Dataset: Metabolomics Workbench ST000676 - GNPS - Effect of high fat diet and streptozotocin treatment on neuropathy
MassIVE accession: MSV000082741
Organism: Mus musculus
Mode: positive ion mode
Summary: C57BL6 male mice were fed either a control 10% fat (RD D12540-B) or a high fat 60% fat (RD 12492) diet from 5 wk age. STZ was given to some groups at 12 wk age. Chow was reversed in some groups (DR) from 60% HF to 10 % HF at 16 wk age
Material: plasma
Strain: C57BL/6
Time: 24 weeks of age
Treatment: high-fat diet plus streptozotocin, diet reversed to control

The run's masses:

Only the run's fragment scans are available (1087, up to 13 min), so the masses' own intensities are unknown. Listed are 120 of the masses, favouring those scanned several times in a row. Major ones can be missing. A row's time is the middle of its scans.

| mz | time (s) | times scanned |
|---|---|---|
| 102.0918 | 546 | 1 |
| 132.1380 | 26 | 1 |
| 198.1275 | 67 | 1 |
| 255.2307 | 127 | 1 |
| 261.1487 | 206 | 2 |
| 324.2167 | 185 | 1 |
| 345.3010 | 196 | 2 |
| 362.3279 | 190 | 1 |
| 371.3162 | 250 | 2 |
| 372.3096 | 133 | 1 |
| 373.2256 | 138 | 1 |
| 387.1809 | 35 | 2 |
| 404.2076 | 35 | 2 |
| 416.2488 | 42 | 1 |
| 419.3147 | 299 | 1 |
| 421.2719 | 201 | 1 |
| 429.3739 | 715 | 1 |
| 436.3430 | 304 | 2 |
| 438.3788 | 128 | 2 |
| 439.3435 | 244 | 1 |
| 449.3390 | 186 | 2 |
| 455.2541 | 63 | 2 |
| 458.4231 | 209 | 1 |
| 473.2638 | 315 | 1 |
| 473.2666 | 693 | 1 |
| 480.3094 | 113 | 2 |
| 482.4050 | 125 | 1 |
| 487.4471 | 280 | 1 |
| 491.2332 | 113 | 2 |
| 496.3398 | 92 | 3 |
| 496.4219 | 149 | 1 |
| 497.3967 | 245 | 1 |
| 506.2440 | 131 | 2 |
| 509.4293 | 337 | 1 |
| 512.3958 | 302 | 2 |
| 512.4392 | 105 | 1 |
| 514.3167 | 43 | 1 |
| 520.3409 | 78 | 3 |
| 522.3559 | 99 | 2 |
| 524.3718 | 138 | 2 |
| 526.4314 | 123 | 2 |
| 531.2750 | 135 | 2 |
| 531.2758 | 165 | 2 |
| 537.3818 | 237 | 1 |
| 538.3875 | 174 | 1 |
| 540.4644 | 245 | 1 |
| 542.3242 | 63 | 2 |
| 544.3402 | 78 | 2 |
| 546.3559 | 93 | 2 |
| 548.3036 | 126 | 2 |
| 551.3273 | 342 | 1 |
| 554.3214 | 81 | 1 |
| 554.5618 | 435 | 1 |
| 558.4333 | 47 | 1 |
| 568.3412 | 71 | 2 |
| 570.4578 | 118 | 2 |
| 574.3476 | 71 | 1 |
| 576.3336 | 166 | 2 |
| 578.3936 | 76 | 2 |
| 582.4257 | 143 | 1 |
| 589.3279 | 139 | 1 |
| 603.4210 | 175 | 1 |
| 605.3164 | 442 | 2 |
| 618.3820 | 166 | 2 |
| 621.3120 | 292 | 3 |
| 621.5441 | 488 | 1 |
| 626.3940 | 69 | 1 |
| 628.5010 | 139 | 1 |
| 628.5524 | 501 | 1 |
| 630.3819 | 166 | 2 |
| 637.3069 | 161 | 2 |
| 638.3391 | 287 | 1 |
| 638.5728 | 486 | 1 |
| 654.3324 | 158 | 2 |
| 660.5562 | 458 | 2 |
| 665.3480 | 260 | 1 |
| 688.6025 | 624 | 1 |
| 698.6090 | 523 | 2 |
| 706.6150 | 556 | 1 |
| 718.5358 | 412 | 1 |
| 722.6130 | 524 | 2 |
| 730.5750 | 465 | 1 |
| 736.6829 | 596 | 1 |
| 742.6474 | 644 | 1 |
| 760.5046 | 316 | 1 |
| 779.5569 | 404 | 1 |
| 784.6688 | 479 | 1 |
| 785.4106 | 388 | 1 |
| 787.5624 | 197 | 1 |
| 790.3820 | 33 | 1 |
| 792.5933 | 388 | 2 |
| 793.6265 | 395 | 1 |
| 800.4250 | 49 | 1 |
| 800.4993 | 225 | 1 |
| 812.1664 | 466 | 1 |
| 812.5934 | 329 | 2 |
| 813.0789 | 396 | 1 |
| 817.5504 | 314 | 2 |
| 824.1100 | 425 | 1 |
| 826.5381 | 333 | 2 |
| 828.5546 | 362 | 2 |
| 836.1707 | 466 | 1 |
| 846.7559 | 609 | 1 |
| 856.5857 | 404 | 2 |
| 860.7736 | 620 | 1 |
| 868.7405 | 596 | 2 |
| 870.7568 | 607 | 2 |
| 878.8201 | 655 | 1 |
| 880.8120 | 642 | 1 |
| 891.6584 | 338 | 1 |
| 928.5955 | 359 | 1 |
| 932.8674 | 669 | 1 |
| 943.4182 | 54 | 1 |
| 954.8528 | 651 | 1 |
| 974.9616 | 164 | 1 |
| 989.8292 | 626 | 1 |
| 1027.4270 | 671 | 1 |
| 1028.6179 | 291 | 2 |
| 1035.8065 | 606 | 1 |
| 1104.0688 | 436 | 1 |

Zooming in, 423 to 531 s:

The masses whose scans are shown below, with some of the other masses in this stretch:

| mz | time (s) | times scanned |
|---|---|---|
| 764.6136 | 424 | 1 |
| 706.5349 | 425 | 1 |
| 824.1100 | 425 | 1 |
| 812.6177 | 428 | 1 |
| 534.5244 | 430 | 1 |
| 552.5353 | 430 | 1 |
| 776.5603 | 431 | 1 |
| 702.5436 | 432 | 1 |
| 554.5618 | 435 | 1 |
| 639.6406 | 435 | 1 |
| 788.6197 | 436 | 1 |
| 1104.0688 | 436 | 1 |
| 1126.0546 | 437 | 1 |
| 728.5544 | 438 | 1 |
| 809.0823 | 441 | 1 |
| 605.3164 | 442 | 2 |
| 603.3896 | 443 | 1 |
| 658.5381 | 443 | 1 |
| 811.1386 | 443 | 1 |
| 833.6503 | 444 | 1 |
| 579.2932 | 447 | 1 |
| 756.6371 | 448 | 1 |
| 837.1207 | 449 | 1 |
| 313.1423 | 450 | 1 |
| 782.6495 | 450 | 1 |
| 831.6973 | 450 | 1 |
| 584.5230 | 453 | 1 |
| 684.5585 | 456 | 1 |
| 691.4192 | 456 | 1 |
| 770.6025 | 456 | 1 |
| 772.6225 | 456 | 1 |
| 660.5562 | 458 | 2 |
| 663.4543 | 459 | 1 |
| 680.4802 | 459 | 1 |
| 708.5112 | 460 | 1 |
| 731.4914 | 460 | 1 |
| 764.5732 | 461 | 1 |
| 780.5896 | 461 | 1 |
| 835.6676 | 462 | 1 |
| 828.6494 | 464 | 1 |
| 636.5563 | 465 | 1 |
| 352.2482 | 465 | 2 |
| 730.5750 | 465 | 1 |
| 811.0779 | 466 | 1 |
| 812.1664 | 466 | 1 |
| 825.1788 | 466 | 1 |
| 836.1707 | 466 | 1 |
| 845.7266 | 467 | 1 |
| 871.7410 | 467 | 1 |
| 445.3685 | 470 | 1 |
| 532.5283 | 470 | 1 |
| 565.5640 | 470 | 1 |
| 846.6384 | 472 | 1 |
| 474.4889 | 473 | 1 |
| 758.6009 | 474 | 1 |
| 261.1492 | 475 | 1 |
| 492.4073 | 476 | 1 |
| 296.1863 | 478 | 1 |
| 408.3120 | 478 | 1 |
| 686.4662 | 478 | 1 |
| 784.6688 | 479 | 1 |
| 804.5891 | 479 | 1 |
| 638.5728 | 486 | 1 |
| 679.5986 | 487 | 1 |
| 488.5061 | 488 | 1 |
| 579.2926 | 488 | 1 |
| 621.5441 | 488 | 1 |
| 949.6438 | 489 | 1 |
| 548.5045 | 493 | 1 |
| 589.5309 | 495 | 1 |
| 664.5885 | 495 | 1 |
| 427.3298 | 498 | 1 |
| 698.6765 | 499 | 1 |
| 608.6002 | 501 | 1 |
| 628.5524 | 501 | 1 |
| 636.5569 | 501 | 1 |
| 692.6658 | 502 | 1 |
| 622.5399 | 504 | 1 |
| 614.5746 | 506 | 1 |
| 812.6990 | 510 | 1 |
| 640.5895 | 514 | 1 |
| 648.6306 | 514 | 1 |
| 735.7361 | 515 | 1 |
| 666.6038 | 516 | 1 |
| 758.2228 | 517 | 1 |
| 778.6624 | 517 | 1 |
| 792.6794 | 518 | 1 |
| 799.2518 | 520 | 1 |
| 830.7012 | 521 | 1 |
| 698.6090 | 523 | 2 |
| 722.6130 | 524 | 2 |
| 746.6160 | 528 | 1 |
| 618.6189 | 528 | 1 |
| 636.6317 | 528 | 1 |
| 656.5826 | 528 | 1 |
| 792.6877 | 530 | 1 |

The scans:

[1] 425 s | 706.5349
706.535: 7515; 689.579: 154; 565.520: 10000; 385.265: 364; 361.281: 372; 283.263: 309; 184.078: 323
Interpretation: Ion formula C38H77NO8P+; adduct and structure open. Class: Glycerophospholipids.
Annotated peaks: m/z 565.520 C36H69O4+; m/z 706.535 C38H77NO8P+ (precursor)

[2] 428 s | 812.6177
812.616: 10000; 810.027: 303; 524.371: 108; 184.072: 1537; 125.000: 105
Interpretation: Ion C46H87NO8P+, likely [M+H]+ of C46H86NO8P; structure open. Class: Glycerophospholipids.
Annotated peaks: m/z 125.000 C2H6O4P+; m/z 184.072 C5H15NO4P+; m/z 524.371 C26H55NO7P+; m/z 812.616 C46H87NO8P+ (precursor)

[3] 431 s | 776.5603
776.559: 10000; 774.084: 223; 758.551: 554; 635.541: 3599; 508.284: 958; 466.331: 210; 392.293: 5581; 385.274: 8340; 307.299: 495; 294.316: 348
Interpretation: Tentatively the lipid PE O-40:7 (C45H78NO7P, [M+H]+).
Annotated peaks: m/z 294.316 C20H40N+; m/z 307.299 C21H39O+; m/z 385.274 C25H37O3+; m/z 508.284 C27H43NO6P+; m/z 635.541 C43H71O3+; m/z 758.551 C45H77NO6P+; m/z 776.559 C45H79NO7P+ (precursor)

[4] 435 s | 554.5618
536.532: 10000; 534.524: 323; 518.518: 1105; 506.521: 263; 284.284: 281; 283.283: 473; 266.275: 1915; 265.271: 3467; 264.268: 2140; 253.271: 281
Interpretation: Ion formula probably C34H72N3O2+. This ion alone may not settle the call.

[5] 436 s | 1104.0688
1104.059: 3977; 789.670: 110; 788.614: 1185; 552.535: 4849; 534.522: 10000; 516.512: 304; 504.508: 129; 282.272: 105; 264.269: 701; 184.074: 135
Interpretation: Ion formula probably C70H139N2O6+. Some main peaks are unassigned, so the spectrum may be mixed.

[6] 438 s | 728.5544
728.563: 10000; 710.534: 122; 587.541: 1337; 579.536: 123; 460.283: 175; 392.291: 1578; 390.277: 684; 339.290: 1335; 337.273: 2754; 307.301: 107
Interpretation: Tentatively the lipid PE O-36:3 (C41H78NO7P, [M+H]+).
Annotated peaks: m/z 337.273 C21H37O3+; m/z 339.290 C21H39O3+; m/z 460.283 C23H43NO6P+; m/z 579.536 C37H71O4+; m/z 587.541 C39H71O3+; m/z 728.563 C41H79NO7P+ (precursor)

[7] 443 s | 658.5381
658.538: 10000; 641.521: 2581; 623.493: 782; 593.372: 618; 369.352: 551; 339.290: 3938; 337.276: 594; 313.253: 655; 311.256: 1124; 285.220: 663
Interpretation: Ion formula probably C41H72NO5+.
Annotated peaks: m/z 285.220 C20H29O+; m/z 311.256 C19H35O3+; m/z 313.253 C22H33O+; m/z 339.290 C21H39O3+; m/z 369.352 C27H45+; m/z 658.538 C41H72NO5+ (precursor)

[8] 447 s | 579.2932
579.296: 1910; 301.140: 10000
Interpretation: Ion formula probably C32H44NaO8+. A better scan would help confirm this.
Annotated peaks: m/z 301.140 C16H22NaO4+; m/z 579.296 C32H44NaO8+ (precursor)

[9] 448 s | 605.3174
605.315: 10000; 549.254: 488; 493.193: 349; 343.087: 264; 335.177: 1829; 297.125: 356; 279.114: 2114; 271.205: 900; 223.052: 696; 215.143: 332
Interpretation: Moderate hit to Bis (2,4-di-tert-butylphenyl) pentaerythritol diphosphite, CC(C)(C)c1ccc(OP2OCC3(CO2)COP(Oc2ccc(C(C)(C)C)cc2C(C)(C)C)OC3)c(C(C)(C)C)c1; C33H50O6P2 as [M+H]+. The formula is firmer than the structure.
Annotated peaks: m/z 215.143 C15H19O+; m/z 223.052 C11H12O3P+; m/z 271.205 C19H27O+; m/z 335.177 C19H28O3P+; m/z 605.315 C33H51O6P2+ (precursor)

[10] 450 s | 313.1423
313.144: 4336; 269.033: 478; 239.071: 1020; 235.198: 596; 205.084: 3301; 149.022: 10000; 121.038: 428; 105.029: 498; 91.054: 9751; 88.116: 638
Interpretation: Likely Benzyl butyl phthalate, CCCCOC(=O)c1ccccc1C(=O)OCc1ccccc1 or a close isomer (C19H20O4, [M+H]+). Class: Benzene and substituted derivatives.
Annotated peaks: m/z 91.054 C7H7+; m/z 149.022 C8H5O3+; m/z 205.084 C12H13O3+; m/z 239.071 C15H11O3+; m/z 313.144 C19H21O4+ (precursor)

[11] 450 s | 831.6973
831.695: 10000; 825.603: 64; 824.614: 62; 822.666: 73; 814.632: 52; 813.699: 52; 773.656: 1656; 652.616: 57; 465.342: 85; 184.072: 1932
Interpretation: Ion C47H96N2O7P+, likely [M+H]+ of C47H95N2O7P; structure open.
Annotated peaks: m/z 184.072 C5H15NO4P+; m/z 465.342 C23H50N2O5P+; m/z 773.656 C44H90N2O6P+; m/z 831.695 C47H96N2O7P+ (precursor)

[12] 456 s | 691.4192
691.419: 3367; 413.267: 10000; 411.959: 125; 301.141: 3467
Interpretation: Ion formula probably C40H60NaO8+. A better scan would help confirm this.

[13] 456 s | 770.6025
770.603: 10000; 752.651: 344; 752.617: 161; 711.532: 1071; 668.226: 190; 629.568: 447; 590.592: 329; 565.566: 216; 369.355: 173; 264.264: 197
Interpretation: Ion C42H86NNaO7P+, likely [M+Na]+ of C42H86NO7P; structure open. Class: Glycerophospholipids.
Annotated peaks: m/z 264.264 C16H35NNa+; m/z 711.532 C39H77NaO7P+; m/z 770.603 C42H86NNaO7P+ (precursor)

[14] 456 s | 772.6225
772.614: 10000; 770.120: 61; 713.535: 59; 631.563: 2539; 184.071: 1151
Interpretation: Ion formula probably C44H87NO7P+.
Annotated peaks: m/z 631.563 C41H75O4+; m/z 772.614 C44H87NO7P+ (precursor)

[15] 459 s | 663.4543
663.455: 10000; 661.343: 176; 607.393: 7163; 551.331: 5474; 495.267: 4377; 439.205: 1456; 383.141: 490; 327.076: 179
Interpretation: Tris(2,4-di-tert-butylphenyl)phosphate, C42H63O4P, [M+H]+, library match (level 2). SMILES C(C)(C)(C)c1cc(C(C)(C)C)ccc1OP(=O)(Oc1ccc(C(C)(C)C)cc1C(C)(C)C)Oc1ccc(C(C)(C)C)cc1C(C)(C)C. Compound class: Organic acids and derivatives > Organic phosphoric acids and derivatives.
Annotated peaks: m/z 383.141 C22H24O4P+; m/z 439.205 C26H32O4P+; m/z 495.267 C30H40O4P+; m/z 551.331 C34H48O4P+; m/z 607.393 C38H56O4P+; m/z 663.455 C42H64O4P+ (precursor)

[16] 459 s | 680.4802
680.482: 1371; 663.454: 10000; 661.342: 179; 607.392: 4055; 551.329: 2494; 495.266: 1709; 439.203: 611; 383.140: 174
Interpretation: Comes out with scan 15, and the two masses fit one molecule, C42H63O4P, as [M+H]+ there and [M+NH4]+ here. [M+NH4]+ of C42H63O4P; best candidate, uncertain: Tris(2,4-di-tert-butylphenyl)phosphate, CC(C)(C)c1ccc(OP(=O)(Oc2ccc(C(C)(C)C)cc2C(C)(C)C)Oc2ccc(C(C)(C)C)cc2C(C)(C)C)c(C(C)(C)C)c1. Class: Organic phosphoric acids and derivatives.
Ranked candidates for C42H63O4P [M+NH4]+: Tris(2,4-di-tert-butylphenyl)phosphate, CC(C)(C)c1ccc(OP(=O)(Oc2ccc(C(C)(C)C)cc2C(C)(C)C)Oc2ccc(C(C)(C)C)cc2C(C)(C)C)c(C(C)(C)C)c1, p=61%; tris(3,5-ditert-butylphenyl) phosphate, CC(C)(C)c1cc(OP(=O)(Oc2cc(C(C)(C)C)cc(C(C)(C)C)c2)Oc2cc(C(C)(C)C)cc(C(C)(C)C)c2)cc(C(C)(C)C)c1, p=4%; none of these, p=35%
Annotated peaks: m/z 439.203 C26H32O4P+; m/z 495.266 C30H40O4P+; m/z 551.329 C34H48O4P+; m/z 607.392 C38H56O4P+; m/z 663.454 C42H64O4P+; m/z 680.482 C42H67NO4P+ (precursor)

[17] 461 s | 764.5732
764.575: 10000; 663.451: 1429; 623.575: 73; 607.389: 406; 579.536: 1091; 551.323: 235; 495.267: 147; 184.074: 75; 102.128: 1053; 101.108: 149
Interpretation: Small ions: 102.128 C6H16N+, 101.108 C5H13N2+.

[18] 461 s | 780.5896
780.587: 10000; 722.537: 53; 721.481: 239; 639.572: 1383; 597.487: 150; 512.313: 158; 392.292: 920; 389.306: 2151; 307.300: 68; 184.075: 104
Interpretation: Tentatively the lipid PE O-40:5 (C45H82NO7P, [M+H]+).
Annotated peaks: m/z 184.075 C12H10NO+; m/z 389.306 C25H41O3+; m/z 512.313 C27H47NO6P+; m/z 639.572 C43H75O3+; m/z 780.587 C45H83NO7P+ (precursor)

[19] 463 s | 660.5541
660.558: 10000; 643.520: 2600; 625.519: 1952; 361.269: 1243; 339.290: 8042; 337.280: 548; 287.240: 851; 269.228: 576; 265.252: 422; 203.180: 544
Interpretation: Ion formula C41H74NO5+; adduct and structure open. Class: Glycerolipids.
Annotated peaks: m/z 203.180 C15H23+; m/z 265.252 C18H33O+; m/z 269.228 C20H29+; m/z 339.290 C21H39O3+; m/z 625.519 C41H69O4+; m/z 660.558 C41H74NO5+ (precursor)

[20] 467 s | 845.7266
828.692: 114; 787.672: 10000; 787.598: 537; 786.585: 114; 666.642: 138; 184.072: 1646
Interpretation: Tentatively the lipid HexCer 42:1;O3 (C48H93NO9, [M+NH4]+). A better scan would help confirm this.
Annotated peaks: m/z 787.672 C45H91N2O8+

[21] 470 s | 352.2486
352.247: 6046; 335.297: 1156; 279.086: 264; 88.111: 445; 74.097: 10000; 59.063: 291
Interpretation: Ion formula C20H34NO4+; adduct and structure open. A better scan would help confirm this.
Annotated peaks: m/z 74.097 C4H12N+; m/z 352.247 C20H34NO4+ (precursor)

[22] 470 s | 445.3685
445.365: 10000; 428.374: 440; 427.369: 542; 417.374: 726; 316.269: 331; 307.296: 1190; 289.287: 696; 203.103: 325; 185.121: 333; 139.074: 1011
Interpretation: Ion formula probably C29H49O3+. A better scan would help confirm this.

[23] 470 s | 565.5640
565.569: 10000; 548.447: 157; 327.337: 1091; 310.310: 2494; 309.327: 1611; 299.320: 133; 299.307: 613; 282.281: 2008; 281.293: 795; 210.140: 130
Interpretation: Likely N-[2-(hexadecanoylamino)ethyl]octadecanamide, CCCCCCCCCCCCCCCCCC(=O)NCCNC(=O)CCCCCCCCCCCCCCC or a close isomer (C36H72N2O2, [M+H]+). Class: Fatty Acyls.
Annotated peaks: m/z 281.293 C18H37N2+; m/z 299.307 C18H39N2O+; m/z 309.327 C20H41N2+; m/z 310.310 C20H40NO+; m/z 327.337 C20H43N2O+; m/z 565.569 C36H73N2O2+ (precursor)

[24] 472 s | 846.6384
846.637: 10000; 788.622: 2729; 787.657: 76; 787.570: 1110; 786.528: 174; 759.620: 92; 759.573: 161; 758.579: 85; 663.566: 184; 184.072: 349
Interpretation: Likely the lipid PC O-40:4 (C48H90NO7P, [M+Na]+). A better scan would help confirm this.
Annotated peaks: m/z 759.573 C46H80O6P+; m/z 788.622 C46H88NNaO5P+; m/z 846.637 C48H90NNaO7P+ (precursor)

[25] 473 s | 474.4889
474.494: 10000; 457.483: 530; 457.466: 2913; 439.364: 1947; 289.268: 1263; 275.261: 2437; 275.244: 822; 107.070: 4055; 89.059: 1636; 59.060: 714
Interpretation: Small ions: 107.070 C4H11O3+, 89.059 C4H9O2+, 59.060 C2H7N2+. Commonly read as 89.059 (polyethylene glycol unit), though other structures fit.

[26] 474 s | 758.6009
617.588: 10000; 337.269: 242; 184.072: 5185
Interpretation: Ion formula probably C43H85NO7P+. A better scan would help confirm this.
Annotated peaks: m/z 184.072 C5H15NO4P+; m/z 617.588 C41H77O3+

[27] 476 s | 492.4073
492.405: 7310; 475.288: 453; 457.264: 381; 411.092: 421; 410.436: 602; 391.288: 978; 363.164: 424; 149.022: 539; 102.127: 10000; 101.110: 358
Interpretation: Ion formula probably C30H54NO4+. A better scan would help confirm this.
Annotated peaks: m/z 102.127 C6H16N+; m/z 149.022 C8H5O3+; m/z 492.405 C30H54NO4+ (precursor)

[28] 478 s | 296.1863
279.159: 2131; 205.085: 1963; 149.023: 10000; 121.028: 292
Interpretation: Likely Dibutyl phthalate, CCCCOC(=O)c1ccccc1C(=O)OCCCC or a close isomer (C16H22O4, [M+NH4]+). Class: Benzene and substituted derivatives.
Ranked candidates for C16H22O4 [M+NH4]+: Dibutyl phthalate, CCCCOC(=O)c1ccccc1C(=O)OCCCC, p=45%; Diisobutyl phthalate, CC(C)COC(=O)c1ccccc1C(=O)OCC(C)C, p=3%; none of these, p=52%
Annotated peaks: m/z 149.023 C8H5O3+; m/z 279.159 C16H23O4+

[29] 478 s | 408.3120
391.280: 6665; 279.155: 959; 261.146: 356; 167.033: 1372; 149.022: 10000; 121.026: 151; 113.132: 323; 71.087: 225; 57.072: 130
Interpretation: Ion C24H42NO4+, likely [M+NH4]+ of C24H38O4; structure open. Class: Benzene and substituted derivatives.
Annotated peaks: m/z 149.022 C8H5O3+; m/z 167.033 C8H7O4+; m/z 391.280 C24H39O4+

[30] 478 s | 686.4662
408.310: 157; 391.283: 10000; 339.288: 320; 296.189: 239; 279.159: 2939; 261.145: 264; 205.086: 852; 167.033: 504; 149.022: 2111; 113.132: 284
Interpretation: Ion formula probably C40H64NO8+. This ion alone may not settle the call.
Annotated peaks: m/z 149.022 C8H5O3+; m/z 167.033 C8H7O4+; m/z 205.086 C12H13O3+; m/z 279.159 C16H23O4+; m/z 391.283 C24H39O4+

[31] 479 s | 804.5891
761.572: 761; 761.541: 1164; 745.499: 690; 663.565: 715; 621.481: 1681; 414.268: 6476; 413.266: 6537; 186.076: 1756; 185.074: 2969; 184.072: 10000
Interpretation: Ion formula C45H84NNaO7P+; adduct and structure open. Class: Glycerophospholipids. This ion alone may not settle the call.
Annotated peaks: m/z 663.565 C43H76NaO3+; m/z 761.541 C43H79NaO7P+

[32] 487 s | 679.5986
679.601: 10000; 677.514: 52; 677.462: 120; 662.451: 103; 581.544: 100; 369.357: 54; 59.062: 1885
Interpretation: Ion formula probably C41H79N2O5+. This ion alone may not settle the call.

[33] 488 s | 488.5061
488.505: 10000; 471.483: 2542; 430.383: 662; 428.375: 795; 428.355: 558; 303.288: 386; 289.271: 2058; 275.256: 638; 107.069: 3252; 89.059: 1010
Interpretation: Ion C30H66NO3+, likely [M+NH4]+ of C30H62O3; structure open. Class: Organooxygen compounds.
Ranked candidates for C30H62O3 [M+NH4]+: 1-[2-(2-tridecoxyethoxy)ethoxy]tridecane, CCCCCCCCCCCCCOCCOCCOCCCCCCCCCCCCC, p=22%; 1-[2-(2-dodecoxyethoxy)ethoxy]tetradecane, CCCCCCCCCCCCCCOCCOCCOCCCCCCCCCCCC, p=9%; CCCCCCCCCCCCCCCCCCCCCCCCCCOCCOCCO (in silico), p=4%; none of these, p=65%
Annotated peaks: m/z 107.069 C4H11O3+; m/z 275.256 C16H35O3+; m/z 289.271 C17H37O3+; m/z 303.288 C18H39O3+; m/z 488.505 C30H66NO3+ (precursor)

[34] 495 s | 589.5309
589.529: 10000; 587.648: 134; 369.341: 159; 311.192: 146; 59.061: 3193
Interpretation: Ion formula C37H69N2O3+; adduct and structure open. This ion alone may not settle the call.
Annotated peaks: m/z 59.061 C2H7N2+; m/z 589.529 C37H69N2O3+ (precursor)

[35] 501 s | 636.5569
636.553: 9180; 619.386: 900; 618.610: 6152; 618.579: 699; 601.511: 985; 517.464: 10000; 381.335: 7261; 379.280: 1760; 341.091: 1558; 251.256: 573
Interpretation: Ion formula C37H75NNaO5+; adduct and structure open. This ion alone may not settle the call.
Annotated peaks: m/z 379.280 C21H40NaO4+; m/z 517.464 C34H61O3+; m/z 636.553 C37H75NNaO5+ (precursor)

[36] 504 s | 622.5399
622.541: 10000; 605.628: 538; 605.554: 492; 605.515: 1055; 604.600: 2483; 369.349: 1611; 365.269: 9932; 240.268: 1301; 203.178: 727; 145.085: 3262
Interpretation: Formula candidates: C38H72NO5+, score 0.77. If right, neutral C38H68O5, [M+NH4]+. If C38H72NO5+: fragment formulas: 605.515 C38H69O5+, 365.269 C22H37O4+, 240.268 C16H34N+, 203.178 C15H23+, 145.085 C7H13O3+.

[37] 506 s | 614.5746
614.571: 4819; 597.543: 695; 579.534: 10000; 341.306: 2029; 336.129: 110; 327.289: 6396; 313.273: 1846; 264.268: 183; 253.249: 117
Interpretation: Fragments are those of a diacylglycerol. Mass fits DG 17:0_17:0, C37H72O5, as [M+NH4]+.
Annotated peaks: m/z 313.273 C19H37O3+; m/z 327.289 C20H39O3+; m/z 341.306 C21H41O3+; m/z 579.534 C37H71O4+; m/z 597.543 C37H73O5+; m/z 614.571 C37H76NO5+ (precursor)

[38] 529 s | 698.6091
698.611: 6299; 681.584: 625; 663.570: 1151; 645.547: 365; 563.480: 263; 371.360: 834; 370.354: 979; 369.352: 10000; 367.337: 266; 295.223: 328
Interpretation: Ion C45H80NO4+, likely [M+NH4]+ of C45H76O4; structure open. Class: Steroids and steroid derivatives.
Annotated peaks: m/z 369.352 C27H45+; m/z 663.570 C45H75O3+; m/z 681.584 C45H77O4+; m/z 698.611 C45H80NO4+ (precursor)

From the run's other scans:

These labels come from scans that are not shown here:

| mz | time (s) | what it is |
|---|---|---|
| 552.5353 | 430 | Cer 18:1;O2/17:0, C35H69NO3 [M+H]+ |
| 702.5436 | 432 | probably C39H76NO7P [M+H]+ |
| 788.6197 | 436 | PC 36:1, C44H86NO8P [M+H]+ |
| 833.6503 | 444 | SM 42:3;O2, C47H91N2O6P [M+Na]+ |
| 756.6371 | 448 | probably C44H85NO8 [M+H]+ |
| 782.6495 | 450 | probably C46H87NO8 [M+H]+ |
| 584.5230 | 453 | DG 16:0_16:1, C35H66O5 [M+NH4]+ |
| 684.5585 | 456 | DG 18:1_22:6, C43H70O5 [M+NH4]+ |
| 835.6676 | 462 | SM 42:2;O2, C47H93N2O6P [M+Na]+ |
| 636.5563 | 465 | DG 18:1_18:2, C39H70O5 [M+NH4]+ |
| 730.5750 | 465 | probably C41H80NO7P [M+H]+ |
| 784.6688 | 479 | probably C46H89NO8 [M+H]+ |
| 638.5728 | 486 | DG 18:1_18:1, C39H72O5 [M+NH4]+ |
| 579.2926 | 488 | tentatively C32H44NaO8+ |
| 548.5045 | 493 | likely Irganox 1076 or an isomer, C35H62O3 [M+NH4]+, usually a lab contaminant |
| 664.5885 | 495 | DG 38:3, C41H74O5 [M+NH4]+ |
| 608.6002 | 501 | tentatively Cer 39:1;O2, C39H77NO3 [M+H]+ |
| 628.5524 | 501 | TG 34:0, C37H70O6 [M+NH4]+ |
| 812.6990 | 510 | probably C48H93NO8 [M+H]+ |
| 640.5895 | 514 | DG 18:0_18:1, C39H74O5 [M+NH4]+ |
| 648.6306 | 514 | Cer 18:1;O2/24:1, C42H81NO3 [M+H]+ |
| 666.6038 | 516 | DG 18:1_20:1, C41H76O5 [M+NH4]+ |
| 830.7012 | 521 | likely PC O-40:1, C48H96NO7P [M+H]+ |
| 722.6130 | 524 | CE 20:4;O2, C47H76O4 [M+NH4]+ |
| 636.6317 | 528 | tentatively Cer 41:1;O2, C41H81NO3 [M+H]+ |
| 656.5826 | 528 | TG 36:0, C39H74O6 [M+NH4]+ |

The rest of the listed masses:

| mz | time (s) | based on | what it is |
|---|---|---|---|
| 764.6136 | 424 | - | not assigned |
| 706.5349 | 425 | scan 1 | C38H77NO8P+ |
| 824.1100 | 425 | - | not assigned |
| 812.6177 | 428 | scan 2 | probably C46H86NO8P [M+H]+ |
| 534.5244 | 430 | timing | probably [M+H-H2O]+ of the molecule that gives 552.5353 (Cer 18:1;O2/17:0) |
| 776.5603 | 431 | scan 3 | tentatively PE O-40:7, C45H78NO7P [M+H]+ |
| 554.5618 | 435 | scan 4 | tentatively C34H72N3O2+ |
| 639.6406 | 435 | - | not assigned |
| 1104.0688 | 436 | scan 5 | tentatively C70H139N2O6+ (the spectrum may be mixed) |
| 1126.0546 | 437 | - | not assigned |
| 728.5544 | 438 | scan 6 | tentatively PE O-36:3, C41H78NO7P [M+H]+ |
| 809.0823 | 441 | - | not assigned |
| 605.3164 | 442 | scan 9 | tentatively Bis (2,4-di-tert-butylphenyl) pentaerythritol diphosphite or an isomer, C33H50O6P2 [M+H]+, usually a lab contaminant |
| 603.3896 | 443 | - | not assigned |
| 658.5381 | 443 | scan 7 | tentatively C41H72NO5+ |
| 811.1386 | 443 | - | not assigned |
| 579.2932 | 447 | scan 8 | tentatively C32H44NaO8+ |
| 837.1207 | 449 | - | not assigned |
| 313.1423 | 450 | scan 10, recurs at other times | likely Benzyl butyl phthalate or an isomer, C19H20O4 [M+H]+, usually a lab contaminant (perhaps background, or a peak's tail) |
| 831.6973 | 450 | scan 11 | probably C47H95N2O7P [M+H]+ |
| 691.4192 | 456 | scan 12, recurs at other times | tentatively C40H60NaO8+ (perhaps background, or a peak's tail) |
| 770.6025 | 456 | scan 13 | probably C42H86NO7P [M+Na]+ |
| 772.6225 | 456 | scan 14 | tentatively C44H87NO7P+ |
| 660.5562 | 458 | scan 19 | C41H74NO5+ |
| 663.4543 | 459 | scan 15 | putatively Tris(2,4-di-tert-butylphenyl)phosphate, C42H63O4P [M+H]+, usually a lab contaminant |
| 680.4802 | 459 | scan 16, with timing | probably [M+NH4]+ of the molecule that gives 663.4543 (putatively Tris(2,4-di-tert-butylphenyl)phosphate), usually a lab contaminant |
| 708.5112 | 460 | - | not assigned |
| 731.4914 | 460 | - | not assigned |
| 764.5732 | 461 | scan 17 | not assigned |
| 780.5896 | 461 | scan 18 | tentatively PE O-40:5, C45H82NO7P [M+H]+ |
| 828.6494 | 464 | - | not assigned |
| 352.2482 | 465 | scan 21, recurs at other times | probably C20H34NO4+ (perhaps background, or a peak's tail) |
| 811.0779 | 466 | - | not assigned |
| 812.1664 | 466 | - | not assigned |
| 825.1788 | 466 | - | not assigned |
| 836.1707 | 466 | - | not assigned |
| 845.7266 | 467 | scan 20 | tentatively HexCer 42:1;O3, C48H93NO9 [M+NH4]+ |
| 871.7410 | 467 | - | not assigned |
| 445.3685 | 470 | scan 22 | tentatively C29H49O3+ |
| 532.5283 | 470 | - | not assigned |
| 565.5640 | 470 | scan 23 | likely N-[2-(hexadecanoylamino)ethyl]octadecanamide or an isomer, C36H72N2O2 [M+H]+, usually a lab contaminant |
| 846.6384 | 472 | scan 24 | likely PC O-40:4, C48H90NO7P [M+Na]+ |
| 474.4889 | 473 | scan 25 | not assigned |
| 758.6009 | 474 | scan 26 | tentatively C43H85NO7P+ |
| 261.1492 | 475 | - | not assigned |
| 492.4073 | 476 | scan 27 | tentatively C30H54NO4+ |
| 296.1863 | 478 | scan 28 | likely Dibutyl phthalate or an isomer, C16H22O4 [M+NH4]+, usually a lab contaminant |
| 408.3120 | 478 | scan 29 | probably C24H38O4 [M+NH4]+ |
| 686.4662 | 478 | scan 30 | tentatively C40H64NO8+ |
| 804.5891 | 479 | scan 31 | probably C45H84NNaO7P+ |
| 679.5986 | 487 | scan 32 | tentatively C41H79N2O5+ |
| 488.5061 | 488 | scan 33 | probably C30H62O3 [M+NH4]+ |
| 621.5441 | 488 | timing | probably [M+H]+ of the molecule that gives 638.5728 (DG 18:1_18:1) |
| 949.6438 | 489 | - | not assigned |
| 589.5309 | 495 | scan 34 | probably C37H69N2O3+ |
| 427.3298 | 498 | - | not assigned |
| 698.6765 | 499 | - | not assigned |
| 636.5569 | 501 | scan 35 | probably C37H75NNaO5+ |
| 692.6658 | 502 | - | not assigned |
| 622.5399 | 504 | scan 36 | not assigned |
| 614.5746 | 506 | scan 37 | DG 17:0_17:0, C37H72O5 [M+NH4]+ |
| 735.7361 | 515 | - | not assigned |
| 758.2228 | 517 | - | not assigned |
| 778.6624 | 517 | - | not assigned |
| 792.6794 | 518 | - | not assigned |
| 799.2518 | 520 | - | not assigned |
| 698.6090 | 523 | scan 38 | probably C45H76O4 [M+NH4]+ |
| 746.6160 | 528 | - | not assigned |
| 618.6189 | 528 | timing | probably [M+H-H2O]+ of the molecule that gives 636.6317 (tentatively Cer 41:1;O2) |
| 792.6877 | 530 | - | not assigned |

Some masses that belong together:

- At 430 s, 2 masses probably come from one molecule, Cer 18:1;O2/17:0 (C35H69NO3): 552.5353 [M+H]+ and 534.5244 [M+H-H2O]+.
- At 459 s, 2 masses probably come from one molecule, putatively Tris(2,4-di-tert-butylphenyl)phosphate (C42H63O4P), usually a lab contaminant: 663.4543 [M+H]+ and 680.4802 [M+NH4]+.
- At 486 s, 2 masses probably come from one molecule, DG 18:1_18:1 (C39H72O5): 638.5728 [M+NH4]+ and 621.5441 [M+H]+.
- At 528 s, 2 masses probably come from one molecule, tentatively Cer 41:1;O2 (C41H81NO3): 636.6317 [M+H]+ and 618.6189 [M+H-H2O]+.